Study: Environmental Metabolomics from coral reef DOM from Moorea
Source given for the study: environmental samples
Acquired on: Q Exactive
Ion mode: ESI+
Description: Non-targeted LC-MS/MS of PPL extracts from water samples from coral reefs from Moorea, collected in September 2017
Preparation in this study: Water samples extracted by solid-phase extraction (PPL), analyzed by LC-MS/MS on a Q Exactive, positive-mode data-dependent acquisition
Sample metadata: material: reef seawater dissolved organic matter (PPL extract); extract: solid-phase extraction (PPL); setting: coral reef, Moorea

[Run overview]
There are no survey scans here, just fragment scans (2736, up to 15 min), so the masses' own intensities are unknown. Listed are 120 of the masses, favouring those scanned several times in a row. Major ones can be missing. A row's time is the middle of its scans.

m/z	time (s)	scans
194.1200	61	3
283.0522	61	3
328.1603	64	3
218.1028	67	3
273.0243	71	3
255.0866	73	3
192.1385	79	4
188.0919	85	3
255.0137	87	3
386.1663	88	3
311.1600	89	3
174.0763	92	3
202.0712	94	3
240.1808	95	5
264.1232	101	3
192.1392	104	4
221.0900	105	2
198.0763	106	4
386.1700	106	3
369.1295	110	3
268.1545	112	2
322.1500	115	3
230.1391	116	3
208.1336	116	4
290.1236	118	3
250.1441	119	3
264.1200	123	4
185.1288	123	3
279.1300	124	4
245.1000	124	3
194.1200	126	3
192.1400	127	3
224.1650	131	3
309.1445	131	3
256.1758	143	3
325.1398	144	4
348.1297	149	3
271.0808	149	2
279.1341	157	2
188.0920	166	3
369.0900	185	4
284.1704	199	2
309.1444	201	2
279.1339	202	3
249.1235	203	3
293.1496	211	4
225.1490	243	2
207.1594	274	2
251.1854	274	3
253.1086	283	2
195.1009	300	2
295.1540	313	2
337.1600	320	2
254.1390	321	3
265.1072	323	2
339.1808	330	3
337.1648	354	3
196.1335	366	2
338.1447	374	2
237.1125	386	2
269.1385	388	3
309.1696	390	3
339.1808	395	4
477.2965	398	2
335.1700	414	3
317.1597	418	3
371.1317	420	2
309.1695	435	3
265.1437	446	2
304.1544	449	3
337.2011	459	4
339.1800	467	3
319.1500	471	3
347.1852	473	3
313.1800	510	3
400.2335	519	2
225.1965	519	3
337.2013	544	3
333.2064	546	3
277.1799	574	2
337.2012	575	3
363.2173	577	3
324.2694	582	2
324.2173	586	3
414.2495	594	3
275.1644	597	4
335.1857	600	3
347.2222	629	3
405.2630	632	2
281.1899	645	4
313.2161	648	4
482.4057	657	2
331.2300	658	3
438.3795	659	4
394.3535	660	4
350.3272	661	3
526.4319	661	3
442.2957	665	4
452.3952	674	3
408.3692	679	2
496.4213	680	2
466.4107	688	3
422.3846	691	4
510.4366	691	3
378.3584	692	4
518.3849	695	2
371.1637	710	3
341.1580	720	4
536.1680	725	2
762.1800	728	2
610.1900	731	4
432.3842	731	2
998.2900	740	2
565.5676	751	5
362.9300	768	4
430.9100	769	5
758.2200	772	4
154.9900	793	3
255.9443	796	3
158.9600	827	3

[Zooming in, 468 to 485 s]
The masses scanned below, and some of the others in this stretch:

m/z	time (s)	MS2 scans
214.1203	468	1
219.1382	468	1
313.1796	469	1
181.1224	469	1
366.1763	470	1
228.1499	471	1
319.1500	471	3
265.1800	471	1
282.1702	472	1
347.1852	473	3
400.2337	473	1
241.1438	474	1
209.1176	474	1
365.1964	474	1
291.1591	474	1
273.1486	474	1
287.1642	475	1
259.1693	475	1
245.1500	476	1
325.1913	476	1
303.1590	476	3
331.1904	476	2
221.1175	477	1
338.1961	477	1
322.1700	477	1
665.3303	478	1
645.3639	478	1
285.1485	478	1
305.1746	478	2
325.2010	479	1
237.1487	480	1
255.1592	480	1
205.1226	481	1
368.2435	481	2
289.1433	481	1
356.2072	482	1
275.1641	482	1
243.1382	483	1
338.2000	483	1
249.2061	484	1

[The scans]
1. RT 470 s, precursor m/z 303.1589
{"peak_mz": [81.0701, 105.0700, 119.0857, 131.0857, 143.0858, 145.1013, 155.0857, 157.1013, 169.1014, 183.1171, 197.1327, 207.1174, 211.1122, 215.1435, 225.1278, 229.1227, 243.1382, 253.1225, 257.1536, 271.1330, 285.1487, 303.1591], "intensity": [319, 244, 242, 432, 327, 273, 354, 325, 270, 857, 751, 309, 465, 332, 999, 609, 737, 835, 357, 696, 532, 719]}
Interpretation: Ion formula C18H23O4+; adduct and structure open. Estimated probability 0.97.
Fragment ions:
- 303.1591 = precursor
- 285.1487 = C18H21O3+ (loss of H2O)
- 271.1330 = C17H19O3+ (loss of CH4O)
- 257.1536 = C17H21O2+ (loss of CH2O2)
- 253.1225 = C17H17O2+
- 243.1382 = C16H19O2+ (loss of C2H4O2)
- 229.1227 = C15H17O2+ (loss of C3H6O2)
- 225.1278 = C16H17O+ (loss of C2H6O3)
- 215.1435 = C15H19O+ (loss of C3H4O3)
- 211.1122 = C15H15O+ (loss of C3H8O3)
- 207.1174 = C16H15+
- 197.1327 = C15H17+
- 183.1171 = C14H15+
- 169.1014 = C13H13+
- 157.1013 = C12H13+
- 155.0857 = C12H11+
- 143.0858 = C11H11+
- 119.0857 = C9H11+
- 105.0700 = C8H9+
- 81.0701 = C6H9+

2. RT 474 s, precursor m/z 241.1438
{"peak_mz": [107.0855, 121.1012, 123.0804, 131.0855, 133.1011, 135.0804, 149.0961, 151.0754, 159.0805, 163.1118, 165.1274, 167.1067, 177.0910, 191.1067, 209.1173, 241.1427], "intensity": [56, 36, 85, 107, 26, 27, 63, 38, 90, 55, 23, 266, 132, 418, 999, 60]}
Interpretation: C13H21O4+; most likely C13H20O4 as [M+H]+. No structure assigned. Estimated probability 0.99.
Fragment ions:
- 241.1427 = precursor
- 209.1173 = C12H17O3+ (loss of CH4O)
- 191.1067 = C12H15O2+
- 177.0910 = C11H13O2+
- 167.1067 = C10H15O2+ (loss of C3H6O2)
- 163.1118 = C11H15O+ (loss of C2H6O3)
- 159.0805 = C11H11O+
- 149.0961 = C10H13O+ (loss of C3H8O3)
- 123.0804 = C8H11O+
- 107.0855 = C8H11+

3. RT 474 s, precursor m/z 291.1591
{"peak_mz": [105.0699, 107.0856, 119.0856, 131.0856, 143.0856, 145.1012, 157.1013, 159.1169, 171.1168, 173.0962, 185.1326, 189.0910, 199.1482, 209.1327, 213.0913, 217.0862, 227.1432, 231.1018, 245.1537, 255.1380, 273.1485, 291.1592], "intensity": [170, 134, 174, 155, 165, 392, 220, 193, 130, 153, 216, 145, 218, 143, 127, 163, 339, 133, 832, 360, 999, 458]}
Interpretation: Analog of Damsin (C=C1C(=O)OC2C1CCC(C)C1CCC(=O)C12C); mass difference +42.0106, +C2H2O. Likely C17H22O4, observed as [M+H]+. Probably an acetyl group added; the site is not known. The formula is firmer than the structure.
Fragment ions:
- 291.1592 = precursor
- 273.1485 = C17H21O3+ (loss of H2O)
- 255.1380 = C17H19O2+ (loss of 2 H2O)
- 245.1537 = C16H21O2+ (loss of CH2O2)
- 231.1018 = C14H15O3+ (loss of C3H8O)
- 227.1432 = C16H19O+ (loss of CH2O2 + H2O)
- 217.0862 = C13H13O3+ (loss of C4H10O)
- 213.0913 = C14H13O2+
- 189.0910 = C12H13O2+
- 185.1326 = C14H17+
- 173.0962 = C12H13O+
- 171.1168 = C13H15+
- 159.1169 = C12H15+
- 157.1013 = C12H13+
- 143.0856 = C11H11+
- 119.0856 = C9H11+
- 107.0856 = C8H11+
- 105.0699 = C8H9+

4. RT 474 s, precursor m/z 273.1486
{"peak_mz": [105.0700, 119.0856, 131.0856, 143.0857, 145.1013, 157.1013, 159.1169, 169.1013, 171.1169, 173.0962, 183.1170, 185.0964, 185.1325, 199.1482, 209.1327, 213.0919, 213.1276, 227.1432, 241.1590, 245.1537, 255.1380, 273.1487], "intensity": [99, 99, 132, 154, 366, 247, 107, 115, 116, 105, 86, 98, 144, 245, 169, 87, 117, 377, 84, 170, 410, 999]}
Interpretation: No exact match. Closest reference: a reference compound, C=C1C(=O)OC2C1CCC(C)C(CCC(=O)O)C2(C)O ([M+H-2H2O]+ 247.1329), shifted by +26.0157 (+C2H2). That gives C17H21O3+. Treat the relationship as a lead only.
Fragment ions:
- 273.1487 = precursor
- 255.1380 = C17H19O2+ (loss of H2O)
- 245.1537 = C16H21O2+ (loss of CO)
- 227.1432 = C16H19O+ (loss of CH2O2)
- 213.1276 = C15H17O+ (loss of C2H4O2)
- 213.0919 = C14H13O2+ (loss of C3H8O)
- 209.1327 = C16H17+ (loss of CH2O2 + H2O)
- 199.1482 = C15H19+ (loss of C2H2O3)
- 185.1325 = C14H17+ (loss of C3H4O3)
- 185.0964 = C13H13O+ (loss of C4H8O2)
- 183.1170 = C14H15+ (loss of C3H6O3)
- 173.0962 = C12H13O+
- 171.1169 = C13H15+
- 169.1013 = C13H13+
- 159.1169 = C12H15+
- 157.1013 = C12H13+
- 143.0857 = C11H11+
- 119.0856 = C9H11+
- 105.0700 = C8H9+

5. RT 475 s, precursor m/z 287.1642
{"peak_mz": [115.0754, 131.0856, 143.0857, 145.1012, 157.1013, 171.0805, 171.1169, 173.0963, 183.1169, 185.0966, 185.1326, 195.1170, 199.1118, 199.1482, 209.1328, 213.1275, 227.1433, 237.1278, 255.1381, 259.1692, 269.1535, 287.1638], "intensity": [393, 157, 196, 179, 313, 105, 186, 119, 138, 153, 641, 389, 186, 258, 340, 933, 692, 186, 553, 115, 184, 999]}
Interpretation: Ion formula C18H23O3+; adduct and structure open. Estimated probability 1.00.
Fragment ions:
- 287.1638 = precursor
- 269.1535 = C18H21O2+ (loss of H2O)
- 259.1692 = C17H23O2+ (loss of CO)
- 255.1381 = C17H19O2+ (loss of CH4O)
- 237.1278 = C17H17O+
- 227.1433 = C16H19O+ (loss of C2H4O2)
- 213.1275 = C15H17O+ (loss of C3H6O2)
- 209.1328 = C16H17+ (loss of C2H6O3)
- 199.1482 = C15H19+ (loss of C3H4O3)
- 199.1118 = C14H15O+ (loss of C4H8O2)
- 195.1170 = C15H15+ (loss of C3H8O3)
- 185.1326 = C14H17+
- 185.0966 = C13H13O+
- 183.1169 = C14H15+
- 173.0963 = C12H13O+
- 171.1169 = C13H15+
- 171.0805 = C12H11O+
- 157.1013 = C12H13+
- 143.0857 = C11H11+
- 115.0754 = C6H11O2+

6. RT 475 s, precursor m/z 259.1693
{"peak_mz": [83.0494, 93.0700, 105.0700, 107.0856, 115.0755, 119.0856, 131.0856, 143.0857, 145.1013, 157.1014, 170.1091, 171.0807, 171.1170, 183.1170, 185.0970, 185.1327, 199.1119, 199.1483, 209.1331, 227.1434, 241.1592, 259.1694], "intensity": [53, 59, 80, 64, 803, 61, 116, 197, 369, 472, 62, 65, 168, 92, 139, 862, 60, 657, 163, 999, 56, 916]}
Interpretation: Ion formula C17H23O2+; adduct and structure open. Estimated probability 1.00.
Fragment ions:
- 259.1694 = precursor
- 241.1592 = C17H21O+ (loss of H2O)
- 227.1434 = C16H19O+ (loss of CH4O)
- 209.1331 = C16H17+
- 199.1483 = C15H19+ (loss of C2H4O2)
- 199.1119 = C14H15O+ (loss of C3H8O)
- 185.1327 = C14H17+ (loss of C3H6O2)
- 185.0970 = C13H13O+ (loss of C4H10O)
- 183.1170 = C14H15+ (loss of C3H8O2)
- 171.1170 = C13H15+ (loss of C4H8O2)
- 171.0807 = C12H11O+ (loss of C5H12O)
- 157.1014 = C12H13+
- 143.0857 = C11H11+
- 119.0856 = C9H11+
- 115.0755 = C6H11O2+
- 107.0856 = C8H11+
- 105.0700 = C8H9+
- 93.0700 = C7H9+
- 83.0494 = C5H7O+

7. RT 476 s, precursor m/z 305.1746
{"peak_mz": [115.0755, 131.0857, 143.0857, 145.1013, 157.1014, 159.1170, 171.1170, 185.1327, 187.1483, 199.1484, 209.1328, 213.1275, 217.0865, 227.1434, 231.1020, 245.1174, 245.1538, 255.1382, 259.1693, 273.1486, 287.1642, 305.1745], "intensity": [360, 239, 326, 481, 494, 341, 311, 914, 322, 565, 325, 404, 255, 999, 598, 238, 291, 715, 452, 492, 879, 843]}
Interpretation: Ion formula C18H25O4+; adduct and structure open. Estimated probability 1.00.
Fragment ions:
- 305.1745 = precursor
- 287.1642 = C18H23O3+ (loss of H2O)
- 273.1486 = C17H21O3+ (loss of CH4O)
- 259.1693 = C17H23O2+ (loss of CH2O2)
- 255.1382 = C17H19O2+
- 245.1538 = C16H21O2+ (loss of C2H4O2)
- 245.1174 = C15H17O3+ (loss of C3H8O)
- 231.1020 = C14H15O3+ (loss of C4H10O)
- 227.1434 = C16H19O+ (loss of C2H6O3)
- 217.0865 = C13H13O3+ (loss of C5H12O)
- 213.1275 = C15H17O+ (loss of C3H8O3)
- 209.1328 = C16H17+
- 199.1484 = C15H19+
- 187.1483 = C14H19+
- 185.1327 = C14H17+
- 171.1170 = C13H15+
- 159.1170 = C12H15+
- 157.1014 = C12H13+
- 143.0857 = C11H11+
- 115.0755 = C6H11O2+

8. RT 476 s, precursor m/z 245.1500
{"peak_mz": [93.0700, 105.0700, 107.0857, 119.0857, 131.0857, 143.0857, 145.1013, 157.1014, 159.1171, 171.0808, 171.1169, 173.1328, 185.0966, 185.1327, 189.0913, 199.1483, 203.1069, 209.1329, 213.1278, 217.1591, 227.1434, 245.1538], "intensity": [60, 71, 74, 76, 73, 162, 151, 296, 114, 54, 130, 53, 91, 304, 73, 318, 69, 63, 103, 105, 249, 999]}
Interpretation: Low-mass fragments fit 119.0857 C9H11+, 107.0857 C8H11+, 105.0700 C8H9+, 93.0700 C7H9+.

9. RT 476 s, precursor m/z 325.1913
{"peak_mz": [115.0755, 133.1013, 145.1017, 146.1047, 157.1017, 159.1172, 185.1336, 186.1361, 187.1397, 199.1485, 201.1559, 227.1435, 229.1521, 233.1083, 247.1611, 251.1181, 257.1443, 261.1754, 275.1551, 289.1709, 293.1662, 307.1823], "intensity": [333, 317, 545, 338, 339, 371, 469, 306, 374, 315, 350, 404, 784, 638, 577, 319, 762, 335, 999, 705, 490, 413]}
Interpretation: Ion formula C20H25N2O2+; adduct and structure open. Estimated probability 0.95.
Fragment ions:
- 293.1662 = C19H21N2O+ (loss of CH4O)
- 289.1709 = C20H21N2+ (loss of 2 H2O)
- 275.1551 = C19H19N2+
- 251.1181 = C16H15N2O+ (loss of C4H10O)
- 227.1435 = C16H19O+ (loss of C4H6N2O)
- 199.1485 = C15H19+
- 185.1336 = C14H17+
- 159.1172 = C12H15+
- 157.1017 = C12H13+
- 133.1013 = C10H13+
- 115.0755 = C6H11O2+

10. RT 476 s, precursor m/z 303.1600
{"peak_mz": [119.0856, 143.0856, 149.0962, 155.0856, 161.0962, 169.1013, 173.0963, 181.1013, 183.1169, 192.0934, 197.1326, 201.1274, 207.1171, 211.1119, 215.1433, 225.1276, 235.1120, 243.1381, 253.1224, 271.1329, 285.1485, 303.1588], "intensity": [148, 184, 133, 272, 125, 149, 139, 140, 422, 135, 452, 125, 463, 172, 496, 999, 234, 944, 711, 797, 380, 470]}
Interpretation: Ion formula C18H23O4+; adduct and structure open. Estimated probability 0.91.
Fragment ions:
- 303.1588 = precursor
- 285.1485 = C18H21O3+ (loss of H2O)
- 271.1329 = C17H19O3+ (loss of CH4O)
- 253.1224 = C17H17O2+
- 243.1381 = C16H19O2+ (loss of C2H4O2)
- 235.1120 = C17H15O+
- 225.1276 = C16H17O+ (loss of C2H6O3)
- 215.1433 = C15H19O+ (loss of C3H4O3)
- 211.1119 = C15H15O+ (loss of C3H8O3)
- 207.1171 = C16H15+
- 201.1274 = C14H17O+
- 197.1326 = C15H17+
- 192.0934 = C15H12+•
- 183.1169 = C14H15+
- 181.1013 = C14H13+
- 173.0963 = C12H13O+
- 169.1013 = C13H13+
- 161.0962 = C11H13O+
- 155.0856 = C12H11+
- 149.0962 = C10H13O+
- 143.0856 = C11H11+
- 119.0856 = C9H11+

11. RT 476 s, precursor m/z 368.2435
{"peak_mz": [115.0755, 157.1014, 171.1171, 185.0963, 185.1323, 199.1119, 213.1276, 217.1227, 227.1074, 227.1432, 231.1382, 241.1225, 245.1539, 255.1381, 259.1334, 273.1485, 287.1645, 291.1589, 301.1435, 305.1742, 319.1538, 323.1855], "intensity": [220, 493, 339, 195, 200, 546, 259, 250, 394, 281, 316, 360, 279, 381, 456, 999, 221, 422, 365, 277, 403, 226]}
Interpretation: C20H34NO5+; most likely C20H30O5 as [M+NH4]+. No structure assigned. Estimated probability 0.85.
Fragment ions:
- 323.1855 = C18H27O5+ (loss of C2H7N)
- 305.1742 = C18H25O4+
- 291.1589 = C17H23O4+
- 287.1645 = C18H23O3+
- 273.1485 = C17H21O3+
- 255.1381 = C17H19O2+
- 199.1119 = C14H15O+
- 185.1323 = C14H17+
- 185.0963 = C13H13O+
- 171.1171 = C13H15+
- 157.1014 = C12H13+
- 115.0755 = C6H11O2+

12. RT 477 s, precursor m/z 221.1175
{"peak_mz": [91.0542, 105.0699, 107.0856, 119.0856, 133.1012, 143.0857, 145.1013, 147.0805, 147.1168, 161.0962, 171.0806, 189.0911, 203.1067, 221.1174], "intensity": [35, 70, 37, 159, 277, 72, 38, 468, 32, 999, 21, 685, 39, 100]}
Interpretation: Ion formula C13H17O3+; adduct and structure open. Estimated probability 1.00.
Fragment ions:
- 221.1174 = precursor
- 189.0911 = C12H13O2+ (loss of CH4O)
- 161.0962 = C11H13O+ (loss of C2H4O2)
- 147.0805 = C10H11O+ (loss of C3H6O2)
- 143.0857 = C11H11+ (loss of C2H6O3)
- 133.1012 = C10H13+ (loss of C3H4O3)
- 119.0856 = C9H11+
- 105.0699 = C8H9+

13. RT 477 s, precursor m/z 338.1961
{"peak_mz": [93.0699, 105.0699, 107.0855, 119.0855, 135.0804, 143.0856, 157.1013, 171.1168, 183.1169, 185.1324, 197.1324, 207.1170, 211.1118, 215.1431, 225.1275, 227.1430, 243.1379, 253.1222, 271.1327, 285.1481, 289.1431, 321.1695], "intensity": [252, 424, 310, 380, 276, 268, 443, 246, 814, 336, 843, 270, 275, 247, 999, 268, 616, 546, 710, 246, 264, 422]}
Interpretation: Ion formula C18H28NO5+; adduct and structure open. Estimated probability 1.00.
Fragment ions:
- 321.1695 = C18H25O5+ (loss of NH3)
- 289.1431 = C17H21O4+
- 285.1481 = C18H21O3+ (loss of 2 H2O + NH3)
- 271.1327 = C17H19O3+
- 253.1222 = C17H17O2+
- 243.1379 = C16H19O2+
- 227.1430 = C16H19O+
- 225.1275 = C16H17O+
- 215.1431 = C15H19O+
- 211.1118 = C15H15O+
- 207.1170 = C16H15+
- 197.1324 = C15H17+
- 185.1324 = C14H17+
- 183.1169 = C14H15+
- 171.1168 = C13H15+
- 157.1013 = C12H13+
- 143.0856 = C11H11+
- 135.0804 = C9H11O+
- 119.0855 = C9H11+
- 107.0855 = C8H11+
- 105.0699 = C8H9+
- 93.0699 = C7H9+

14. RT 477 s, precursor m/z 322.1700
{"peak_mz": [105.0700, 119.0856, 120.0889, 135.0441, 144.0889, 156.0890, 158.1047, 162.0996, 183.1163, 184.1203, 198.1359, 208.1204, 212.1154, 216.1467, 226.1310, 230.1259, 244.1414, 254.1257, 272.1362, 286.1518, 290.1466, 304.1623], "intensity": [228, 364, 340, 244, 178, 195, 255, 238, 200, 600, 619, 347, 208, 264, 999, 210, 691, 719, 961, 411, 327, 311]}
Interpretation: Low-mass fragments fit 119.0856 C9H11+, 105.0700 C8H9+.

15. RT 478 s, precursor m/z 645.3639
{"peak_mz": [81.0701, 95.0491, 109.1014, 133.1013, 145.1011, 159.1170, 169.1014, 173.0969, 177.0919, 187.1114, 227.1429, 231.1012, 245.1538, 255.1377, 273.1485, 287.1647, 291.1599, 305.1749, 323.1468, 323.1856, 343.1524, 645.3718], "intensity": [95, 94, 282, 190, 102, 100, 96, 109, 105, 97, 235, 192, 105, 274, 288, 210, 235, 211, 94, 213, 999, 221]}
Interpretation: Ion formula probably C36H53O10+. Estimated probability 0.72.
Fragment ions:
- 645.3718 = precursor
- 323.1856 = C18H27O5+
- 305.1749 = C18H25O4+
- 291.1599 = C17H23O4+
- 287.1647 = C18H23O3+
- 273.1485 = C17H21O3+
- 255.1377 = C17H19O2+
- 245.1538 = C16H21O2+
- 231.1012 = C14H15O3+
- 227.1429 = C16H19O+
- 187.1114 = C13H15O+
- 177.0919 = C11H13O2+
- 173.0969 = C12H13O+
- 169.1014 = C13H13+
- 159.1170 = C12H15+
- 133.1013 = C10H13+
- 109.1014 = C8H13+
- 95.0491 = C6H7O+
- 81.0701 = C6H9+

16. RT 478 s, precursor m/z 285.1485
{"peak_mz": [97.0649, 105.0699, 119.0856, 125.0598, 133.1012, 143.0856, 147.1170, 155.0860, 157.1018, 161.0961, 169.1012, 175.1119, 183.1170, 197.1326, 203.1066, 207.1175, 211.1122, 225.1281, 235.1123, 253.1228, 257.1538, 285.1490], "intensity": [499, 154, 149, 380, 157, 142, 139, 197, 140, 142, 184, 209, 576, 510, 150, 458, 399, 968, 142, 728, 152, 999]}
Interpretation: Ion formula C18H21O3+; adduct and structure open. Possibly formed in the source. Estimated probability 0.91.
Fragment ions:
- 285.1490 = precursor
- 257.1538 = C17H21O2+ (loss of CO)
- 253.1228 = C17H17O2+ (loss of CH4O)
- 235.1123 = C17H15O+
- 225.1281 = C16H17O+ (loss of C2H4O2)
- 211.1122 = C15H15O+ (loss of C3H6O2)
- 207.1175 = C16H15+ (loss of C2H6O3)
- 203.1066 = C13H15O2+ (loss of C5H6O)
- 197.1326 = C15H17+ (loss of C3H4O3)
- 183.1170 = C14H15+
- 175.1119 = C12H15O+
- 169.1012 = C13H13+
- 161.0961 = C11H13O+
- 157.1018 = C12H13+
- 155.0860 = C12H11+
- 147.1170 = C11H15+
- 143.0856 = C11H11+
- 133.1012 = C10H13+
- 125.0598 = C7H9O2+
- 119.0856 = C9H11+
- 105.0699 = C8H9+
- 97.0649 = C6H9O+

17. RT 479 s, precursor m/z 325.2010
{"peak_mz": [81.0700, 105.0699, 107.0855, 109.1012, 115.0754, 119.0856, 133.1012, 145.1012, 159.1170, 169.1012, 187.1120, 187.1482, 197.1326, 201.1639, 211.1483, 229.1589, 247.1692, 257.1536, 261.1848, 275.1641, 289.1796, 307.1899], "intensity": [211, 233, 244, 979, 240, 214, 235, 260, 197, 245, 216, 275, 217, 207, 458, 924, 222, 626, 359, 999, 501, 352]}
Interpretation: Ion formula C18H29O5+; adduct and structure open. Estimated probability 1.00.
Fragment ions:
- 307.1899 = C18H27O4+ (loss of H2O)
- 289.1796 = C18H25O3+ (loss of 2 H2O)
- 275.1641 = C17H23O3+
- 261.1848 = C17H25O2+ (loss of CH2O2 + H2O)
- 257.1536 = C17H21O2+
- 247.1692 = C16H23O2+ (loss of C2H6O3)
- 229.1589 = C16H21O+
- 211.1483 = C16H19+
- 201.1639 = C15H21+
- 197.1326 = C15H17+
- 187.1482 = C14H19+
- 169.1012 = C13H13+
- 159.1170 = C12H15+
- 133.1012 = C10H13+
- 119.0856 = C9H11+
- 115.0754 = C6H11O2+
- 109.1012 = C8H13+
- 107.0855 = C8H11+
- 105.0699 = C8H9+
- 81.0700 = C6H9+

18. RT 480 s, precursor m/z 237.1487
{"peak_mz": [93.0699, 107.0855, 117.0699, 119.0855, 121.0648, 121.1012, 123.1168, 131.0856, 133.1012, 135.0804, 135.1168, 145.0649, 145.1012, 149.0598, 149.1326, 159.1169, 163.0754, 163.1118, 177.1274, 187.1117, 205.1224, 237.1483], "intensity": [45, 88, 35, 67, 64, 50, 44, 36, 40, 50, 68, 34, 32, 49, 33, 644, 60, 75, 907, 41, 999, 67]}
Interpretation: C14H21O3+; most likely C14H20O3 as [M+H]+. No structure assigned. Estimated probability 0.90.
Fragment ions:
- 237.1483 = precursor
- 205.1224 = C13H17O2+ (loss of CH4O)
- 187.1117 = C13H15O+
- 177.1274 = C12H17O+ (loss of C2H4O2)
- 163.1118 = C11H15O+ (loss of C3H6O2)
- 163.0754 = C10H11O2+ (loss of C4H10O)
- 159.1169 = C12H15+ (loss of C2H6O3)
- 149.0598 = C9H9O2+ (loss of C5H12O)
- 135.1168 = C10H15+
- 135.0804 = C9H11O+
- 133.1012 = C10H13+
- 123.1168 = C9H15+
- 121.1012 = C9H13+
- 121.0648 = C8H9O+
- 119.0855 = C9H11+
- 107.0855 = C8H11+
- 93.0699 = C7H9+

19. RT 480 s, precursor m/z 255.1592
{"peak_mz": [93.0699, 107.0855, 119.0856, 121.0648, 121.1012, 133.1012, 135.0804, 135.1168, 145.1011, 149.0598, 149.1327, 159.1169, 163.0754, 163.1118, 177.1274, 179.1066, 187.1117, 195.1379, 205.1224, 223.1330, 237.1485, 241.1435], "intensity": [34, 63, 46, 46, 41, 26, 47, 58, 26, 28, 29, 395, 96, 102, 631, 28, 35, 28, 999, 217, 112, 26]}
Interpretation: C14H23O4+; most likely C14H22O4 as [M+H]+. No structure assigned. Estimated probability 0.86.
Fragment ions:
- 237.1485 = C14H21O3+ (loss of H2O)
- 223.1330 = C13H19O3+ (loss of CH4O)
- 205.1224 = C13H17O2+
- 177.1274 = C12H17O+ (loss of C2H6O3)
- 163.1118 = C11H15O+ (loss of C3H8O3)
- 159.1169 = C12H15+
- 135.1168 = C10H15+
- 135.0804 = C9H11O+
- 121.1012 = C9H13+
- 121.0648 = C8H9O+
- 119.0856 = C9H11+
- 107.0855 = C8H11+

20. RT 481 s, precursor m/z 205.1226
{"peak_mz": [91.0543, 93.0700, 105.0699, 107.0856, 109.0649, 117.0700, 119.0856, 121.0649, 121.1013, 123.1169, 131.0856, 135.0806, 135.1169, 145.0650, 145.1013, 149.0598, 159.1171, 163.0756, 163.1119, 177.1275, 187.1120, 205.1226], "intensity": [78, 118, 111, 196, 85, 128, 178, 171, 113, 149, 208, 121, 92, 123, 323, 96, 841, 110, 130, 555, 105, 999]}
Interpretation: Ion formula C13H17O2+; adduct and structure open. Estimated probability 1.00.
Fragment ions:
- 205.1226 = precursor
- 187.1120 = C13H15O+ (loss of H2O)
- 177.1275 = C12H17O+ (loss of CO)
- 163.1119 = C11H15O+ (loss of C2H2O)
- 163.0756 = C10H11O2+ (loss of C3H6)
- 159.1171 = C12H15+ (loss of CH2O2)
- 149.0598 = C9H9O2+ (loss of C4H8)
- 145.0650 = C10H9O+ (loss of C3H8O)
- 135.1169 = C10H15+ (loss of C3H2O2)
- 135.0806 = C9H11O+ (loss of C4H6O)
- 123.1169 = C9H15+ (loss of C4H2O2)
- 121.1013 = C9H13+ (loss of C4H4O2)
- 121.0649 = C8H9O+ (loss of C5H8O)
- 119.0856 = C9H11+ (loss of C4H6O2)
- 117.0700 = C9H9+ (loss of C4H8O2)
- 109.0649 = C7H9O+ (loss of C6H8O)
- 107.0856 = C8H11+ (loss of C5H6O2)
- 105.0699 = C8H9+
- 93.0700 = C7H9+
- 91.0543 = C7H7+

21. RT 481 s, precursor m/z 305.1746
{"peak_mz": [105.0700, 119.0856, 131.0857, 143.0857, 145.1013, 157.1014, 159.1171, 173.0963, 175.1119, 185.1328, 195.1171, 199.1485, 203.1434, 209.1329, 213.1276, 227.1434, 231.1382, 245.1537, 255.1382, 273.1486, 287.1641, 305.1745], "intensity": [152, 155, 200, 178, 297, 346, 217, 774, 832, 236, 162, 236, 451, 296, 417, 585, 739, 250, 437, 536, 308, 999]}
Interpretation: Ion formula C18H25O4+; adduct and structure open. Estimated probability 0.97.
Fragment ions:
- 305.1745 = precursor
- 287.1641 = C18H23O3+ (loss of H2O)
- 273.1486 = C17H21O3+ (loss of CH4O)
- 255.1382 = C17H19O2+
- 245.1537 = C16H21O2+ (loss of C2H4O2)
- 231.1382 = C15H19O2+ (loss of C3H6O2)
- 227.1434 = C16H19O+ (loss of C2H6O3)
- 213.1276 = C15H17O+ (loss of C3H8O3)
- 209.1329 = C16H17+
- 203.1434 = C14H19O+
- 199.1485 = C15H19+
- 195.1171 = C15H15+
- 185.1328 = C14H17+
- 175.1119 = C12H15O+
- 173.0963 = C12H13O+
- 159.1171 = C12H15+
- 157.1014 = C12H13+
- 143.0857 = C11H11+
- 119.0856 = C9H11+
- 105.0700 = C8H9+

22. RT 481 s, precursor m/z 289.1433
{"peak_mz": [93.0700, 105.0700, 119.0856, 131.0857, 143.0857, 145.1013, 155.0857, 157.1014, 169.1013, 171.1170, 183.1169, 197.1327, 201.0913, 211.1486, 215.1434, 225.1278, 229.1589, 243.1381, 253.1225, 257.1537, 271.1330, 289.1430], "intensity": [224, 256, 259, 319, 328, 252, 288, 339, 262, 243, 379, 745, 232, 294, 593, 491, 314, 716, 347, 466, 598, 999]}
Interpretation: Ion formula C17H21O4+; adduct and structure open. Estimated probability 0.99.
Fragment ions:
- 289.1430 = precursor
- 271.1330 = C17H19O3+ (loss of H2O)
- 253.1225 = C17H17O2+ (loss of 2 H2O)
- 243.1381 = C16H19O2+ (loss of CH2O2)
- 225.1278 = C16H17O+ (loss of CH2O2 + H2O)
- 215.1434 = C15H19O+ (loss of C2H2O3)
- 211.1486 = C16H19+ (loss of CH2O4)
- 201.0913 = C13H13O2+ (loss of C4H8O2)
- 197.1327 = C15H17+ (loss of C2H4O4)
- 183.1169 = C14H15+
- 171.1170 = C13H15+
- 169.1013 = C13H13+
- 157.1014 = C12H13+
- 155.0857 = C12H11+
- 143.0857 = C11H11+
- 119.0856 = C9H11+
- 105.0700 = C8H9+
- 93.0700 = C7H9+

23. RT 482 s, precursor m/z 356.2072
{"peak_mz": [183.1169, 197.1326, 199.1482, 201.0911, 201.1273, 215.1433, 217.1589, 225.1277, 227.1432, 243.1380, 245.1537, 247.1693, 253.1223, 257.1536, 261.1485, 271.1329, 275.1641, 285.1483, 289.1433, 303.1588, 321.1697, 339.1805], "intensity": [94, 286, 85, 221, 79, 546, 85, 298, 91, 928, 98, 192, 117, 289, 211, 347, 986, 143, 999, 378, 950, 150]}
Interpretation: C18H30NO6+; most likely C18H26O6 as [M+NH4]+. No structure assigned. Estimated probability 1.00.
Fragment ions:
- 339.1805 = C18H27O6+ (loss of NH3)
- 321.1697 = C18H25O5+ (loss of H2O + NH3)
- 303.1588 = C18H23O4+ (loss of 2 H2O + NH3)
- 289.1433 = C17H21O4+
- 285.1483 = C18H21O3+
- 275.1641 = C17H23O3+
- 271.1329 = C17H19O3+
- 261.1485 = C16H21O3+
- 257.1536 = C17H21O2+
- 253.1223 = C17H17O2+
- 247.1693 = C16H23O2+
- 245.1537 = C16H21O2+
- 243.1380 = C16H19O2+
- 227.1432 = C16H19O+
- 225.1277 = C16H17O+
- 217.1589 = C15H21O+
- 215.1433 = C15H19O+
- 199.1482 = C15H19+
- 197.1326 = C15H17+
- 183.1169 = C14H15+

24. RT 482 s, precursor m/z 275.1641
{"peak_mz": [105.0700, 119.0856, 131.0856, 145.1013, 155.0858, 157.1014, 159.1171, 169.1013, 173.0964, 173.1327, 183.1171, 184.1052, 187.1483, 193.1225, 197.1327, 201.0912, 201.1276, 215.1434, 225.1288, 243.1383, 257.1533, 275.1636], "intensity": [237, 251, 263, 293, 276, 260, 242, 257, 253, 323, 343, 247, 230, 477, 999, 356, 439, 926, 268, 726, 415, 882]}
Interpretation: Ion formula C17H23O3+; adduct and structure open. Estimated probability 1.00.
Fragment ions:
- 275.1636 = precursor
- 257.1533 = C17H21O2+ (loss of H2O)
- 243.1383 = C16H19O2+ (loss of CH4O)
- 215.1434 = C15H19O+ (loss of C2H4O2)
- 201.1276 = C14H17O+ (loss of C3H6O2)
- 201.0912 = C13H13O2+ (loss of C4H10O)
- 197.1327 = C15H17+ (loss of C2H6O3)
- 193.1225 = C12H17O2+ (loss of C5H6O)
- 187.1483 = C14H19+ (loss of C3H4O3)
- 183.1171 = C14H15+ (loss of C3H8O3)
- 173.1327 = C13H17+
- 173.0964 = C12H13O+
- 169.1013 = C13H13+
- 159.1171 = C12H15+
- 157.1014 = C12H13+
- 155.0858 = C12H11+
- 119.0856 = C9H11+
- 105.0700 = C8H9+

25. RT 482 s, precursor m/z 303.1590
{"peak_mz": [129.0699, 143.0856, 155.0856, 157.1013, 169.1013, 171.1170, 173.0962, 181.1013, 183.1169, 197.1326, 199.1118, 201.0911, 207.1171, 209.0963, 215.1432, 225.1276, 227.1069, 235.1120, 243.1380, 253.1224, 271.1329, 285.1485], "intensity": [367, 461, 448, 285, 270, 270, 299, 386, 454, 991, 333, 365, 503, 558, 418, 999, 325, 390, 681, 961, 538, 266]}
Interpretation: Ion formula C18H23O4+; adduct and structure open. Estimated probability 0.91.
Fragment ions:
- 285.1485 = C18H21O3+ (loss of H2O)
- 271.1329 = C17H19O3+ (loss of CH4O)
- 253.1224 = C17H17O2+
- 243.1380 = C16H19O2+ (loss of C2H4O2)
- 235.1120 = C17H15O+
- 227.1069 = C15H15O2+ (loss of C3H8O2)
- 225.1276 = C16H17O+ (loss of C2H6O3)
- 215.1432 = C15H19O+ (loss of C3H4O3)
- 209.0963 = C15H13O+
- 207.1171 = C16H15+
- 201.0911 = C13H13O2+
- 199.1118 = C14H15O+
- 197.1326 = C15H17+
- 183.1169 = C14H15+
- 181.1013 = C14H13+
- 173.0962 = C12H13O+
- 171.1170 = C13H15+
- 169.1013 = C13H13+
- 157.1013 = C12H13+
- 155.0856 = C12H11+
- 143.0856 = C11H11+
- 129.0699 = C10H9+

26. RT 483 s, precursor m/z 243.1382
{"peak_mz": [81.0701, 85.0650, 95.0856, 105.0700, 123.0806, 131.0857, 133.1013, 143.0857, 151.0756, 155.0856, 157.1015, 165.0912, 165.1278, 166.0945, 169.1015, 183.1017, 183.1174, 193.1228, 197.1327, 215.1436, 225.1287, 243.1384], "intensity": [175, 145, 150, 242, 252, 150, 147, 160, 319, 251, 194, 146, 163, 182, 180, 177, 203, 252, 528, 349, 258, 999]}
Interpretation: Ion formula C16H19O2+; adduct and structure open. Estimated probability 1.00.
Fragment ions:
- 243.1384 = precursor
- 215.1436 = C15H19O+ (loss of CO)
- 197.1327 = C15H17+ (loss of CH2O2)
- 193.1228 = C12H17O2+ (loss of C4H2)
- 183.1174 = C14H15+ (loss of C2H4O2)
- 169.1015 = C13H13+ (loss of C3H6O2)
- 165.0912 = C10H13O2+ (loss of C6H6)
- 157.1015 = C12H13+ (loss of C4H6O2)
- 155.0856 = C12H11+ (loss of C4H8O2)
- 151.0756 = C9H11O2+ (loss of C7H8)
- 143.0857 = C11H11+
- 133.1013 = C10H13+
- 123.0806 = C8H11O+
- 105.0700 = C8H9+
- 95.0856 = C7H11+
- 85.0650 = C5H9O+
- 81.0701 = C6H9+

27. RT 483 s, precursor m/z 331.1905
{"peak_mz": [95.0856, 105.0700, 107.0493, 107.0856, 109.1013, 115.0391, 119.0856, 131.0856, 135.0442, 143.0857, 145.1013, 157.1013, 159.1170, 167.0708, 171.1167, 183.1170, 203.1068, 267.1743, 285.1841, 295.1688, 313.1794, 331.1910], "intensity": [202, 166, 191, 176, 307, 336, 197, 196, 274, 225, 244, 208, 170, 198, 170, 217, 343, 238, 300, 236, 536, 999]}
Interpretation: Ion formula C20H27O4+; adduct and structure open. Estimated probability 1.00.
Fragment ions:
- 331.1910 = precursor
- 313.1794 = C20H25O3+ (loss of H2O)
- 295.1688 = C20H23O2+ (loss of 2 H2O)
- 267.1743 = C19H23O+ (loss of CH2O2 + H2O)
- 203.1068 = C13H15O2+
- 183.1170 = C14H15+
- 171.1167 = C13H15+
- 167.0708 = C9H11O3+
- 159.1170 = C12H15+
- 157.1013 = C12H13+
- 143.0857 = C11H11+
- 135.0442 = C8H7O2+
- 119.0856 = C9H11+
- 115.0391 = C5H7O3+
- 109.1013 = C8H13+
- 107.0856 = C8H11+
- 107.0493 = C7H7O+
- 105.0700 = C8H9+
- 95.0856 = C7H11+

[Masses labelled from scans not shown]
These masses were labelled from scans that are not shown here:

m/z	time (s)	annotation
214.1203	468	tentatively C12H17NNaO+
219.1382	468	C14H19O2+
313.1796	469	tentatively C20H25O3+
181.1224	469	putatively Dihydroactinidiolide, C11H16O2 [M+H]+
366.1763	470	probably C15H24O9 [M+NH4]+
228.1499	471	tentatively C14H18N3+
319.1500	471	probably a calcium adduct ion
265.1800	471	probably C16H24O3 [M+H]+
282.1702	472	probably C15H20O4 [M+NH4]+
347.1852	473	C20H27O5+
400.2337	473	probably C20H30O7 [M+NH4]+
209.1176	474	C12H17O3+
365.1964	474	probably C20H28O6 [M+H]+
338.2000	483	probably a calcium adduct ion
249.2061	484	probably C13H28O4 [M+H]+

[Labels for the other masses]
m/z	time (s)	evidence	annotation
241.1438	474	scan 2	probably C13H20O4 [M+H]+
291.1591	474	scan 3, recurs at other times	probably C17H22O4 [M+H]+ (perhaps background, or a peak's tail)
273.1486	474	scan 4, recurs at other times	C17H21O3+ (perhaps background, or a peak's tail)
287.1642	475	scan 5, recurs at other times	C18H23O3+ (perhaps background, or a peak's tail)
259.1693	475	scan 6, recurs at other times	C17H23O2+ (perhaps background, or a peak's tail)
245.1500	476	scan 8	no label
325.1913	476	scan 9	C20H25N2O2+
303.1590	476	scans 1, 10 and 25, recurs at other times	C18H23O4+ (perhaps background, or a peak's tail)
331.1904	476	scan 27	C20H27O4+
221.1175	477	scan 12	C13H17O3+
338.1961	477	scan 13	C18H28NO5+
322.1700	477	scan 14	no label
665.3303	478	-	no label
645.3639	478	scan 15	tentatively C36H53O10+
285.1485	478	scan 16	probably C18H21O3+
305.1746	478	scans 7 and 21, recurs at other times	C18H25O4+ (perhaps background, or a peak's tail)
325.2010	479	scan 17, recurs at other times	C18H29O5+ (perhaps background, or a peak's tail)
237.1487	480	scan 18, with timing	probably [M+H-H2O]+ of the molecule that gives 255.1592 (C14H22O4)
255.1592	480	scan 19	probably C14H22O4 [M+H]+
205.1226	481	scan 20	C13H17O2+
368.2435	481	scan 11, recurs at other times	probably C20H30O5 [M+NH4]+ (perhaps background, or a peak's tail)
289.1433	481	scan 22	C17H21O4+
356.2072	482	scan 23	probably C18H26O6 [M+NH4]+
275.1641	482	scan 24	C17H23O3+
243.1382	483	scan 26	C16H19O2+

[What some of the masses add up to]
- At 480 s, 2 masses probably come from one molecule, C14H22O4: 255.1592 [M+H]+ and 237.1487 [M+H-H2O]+.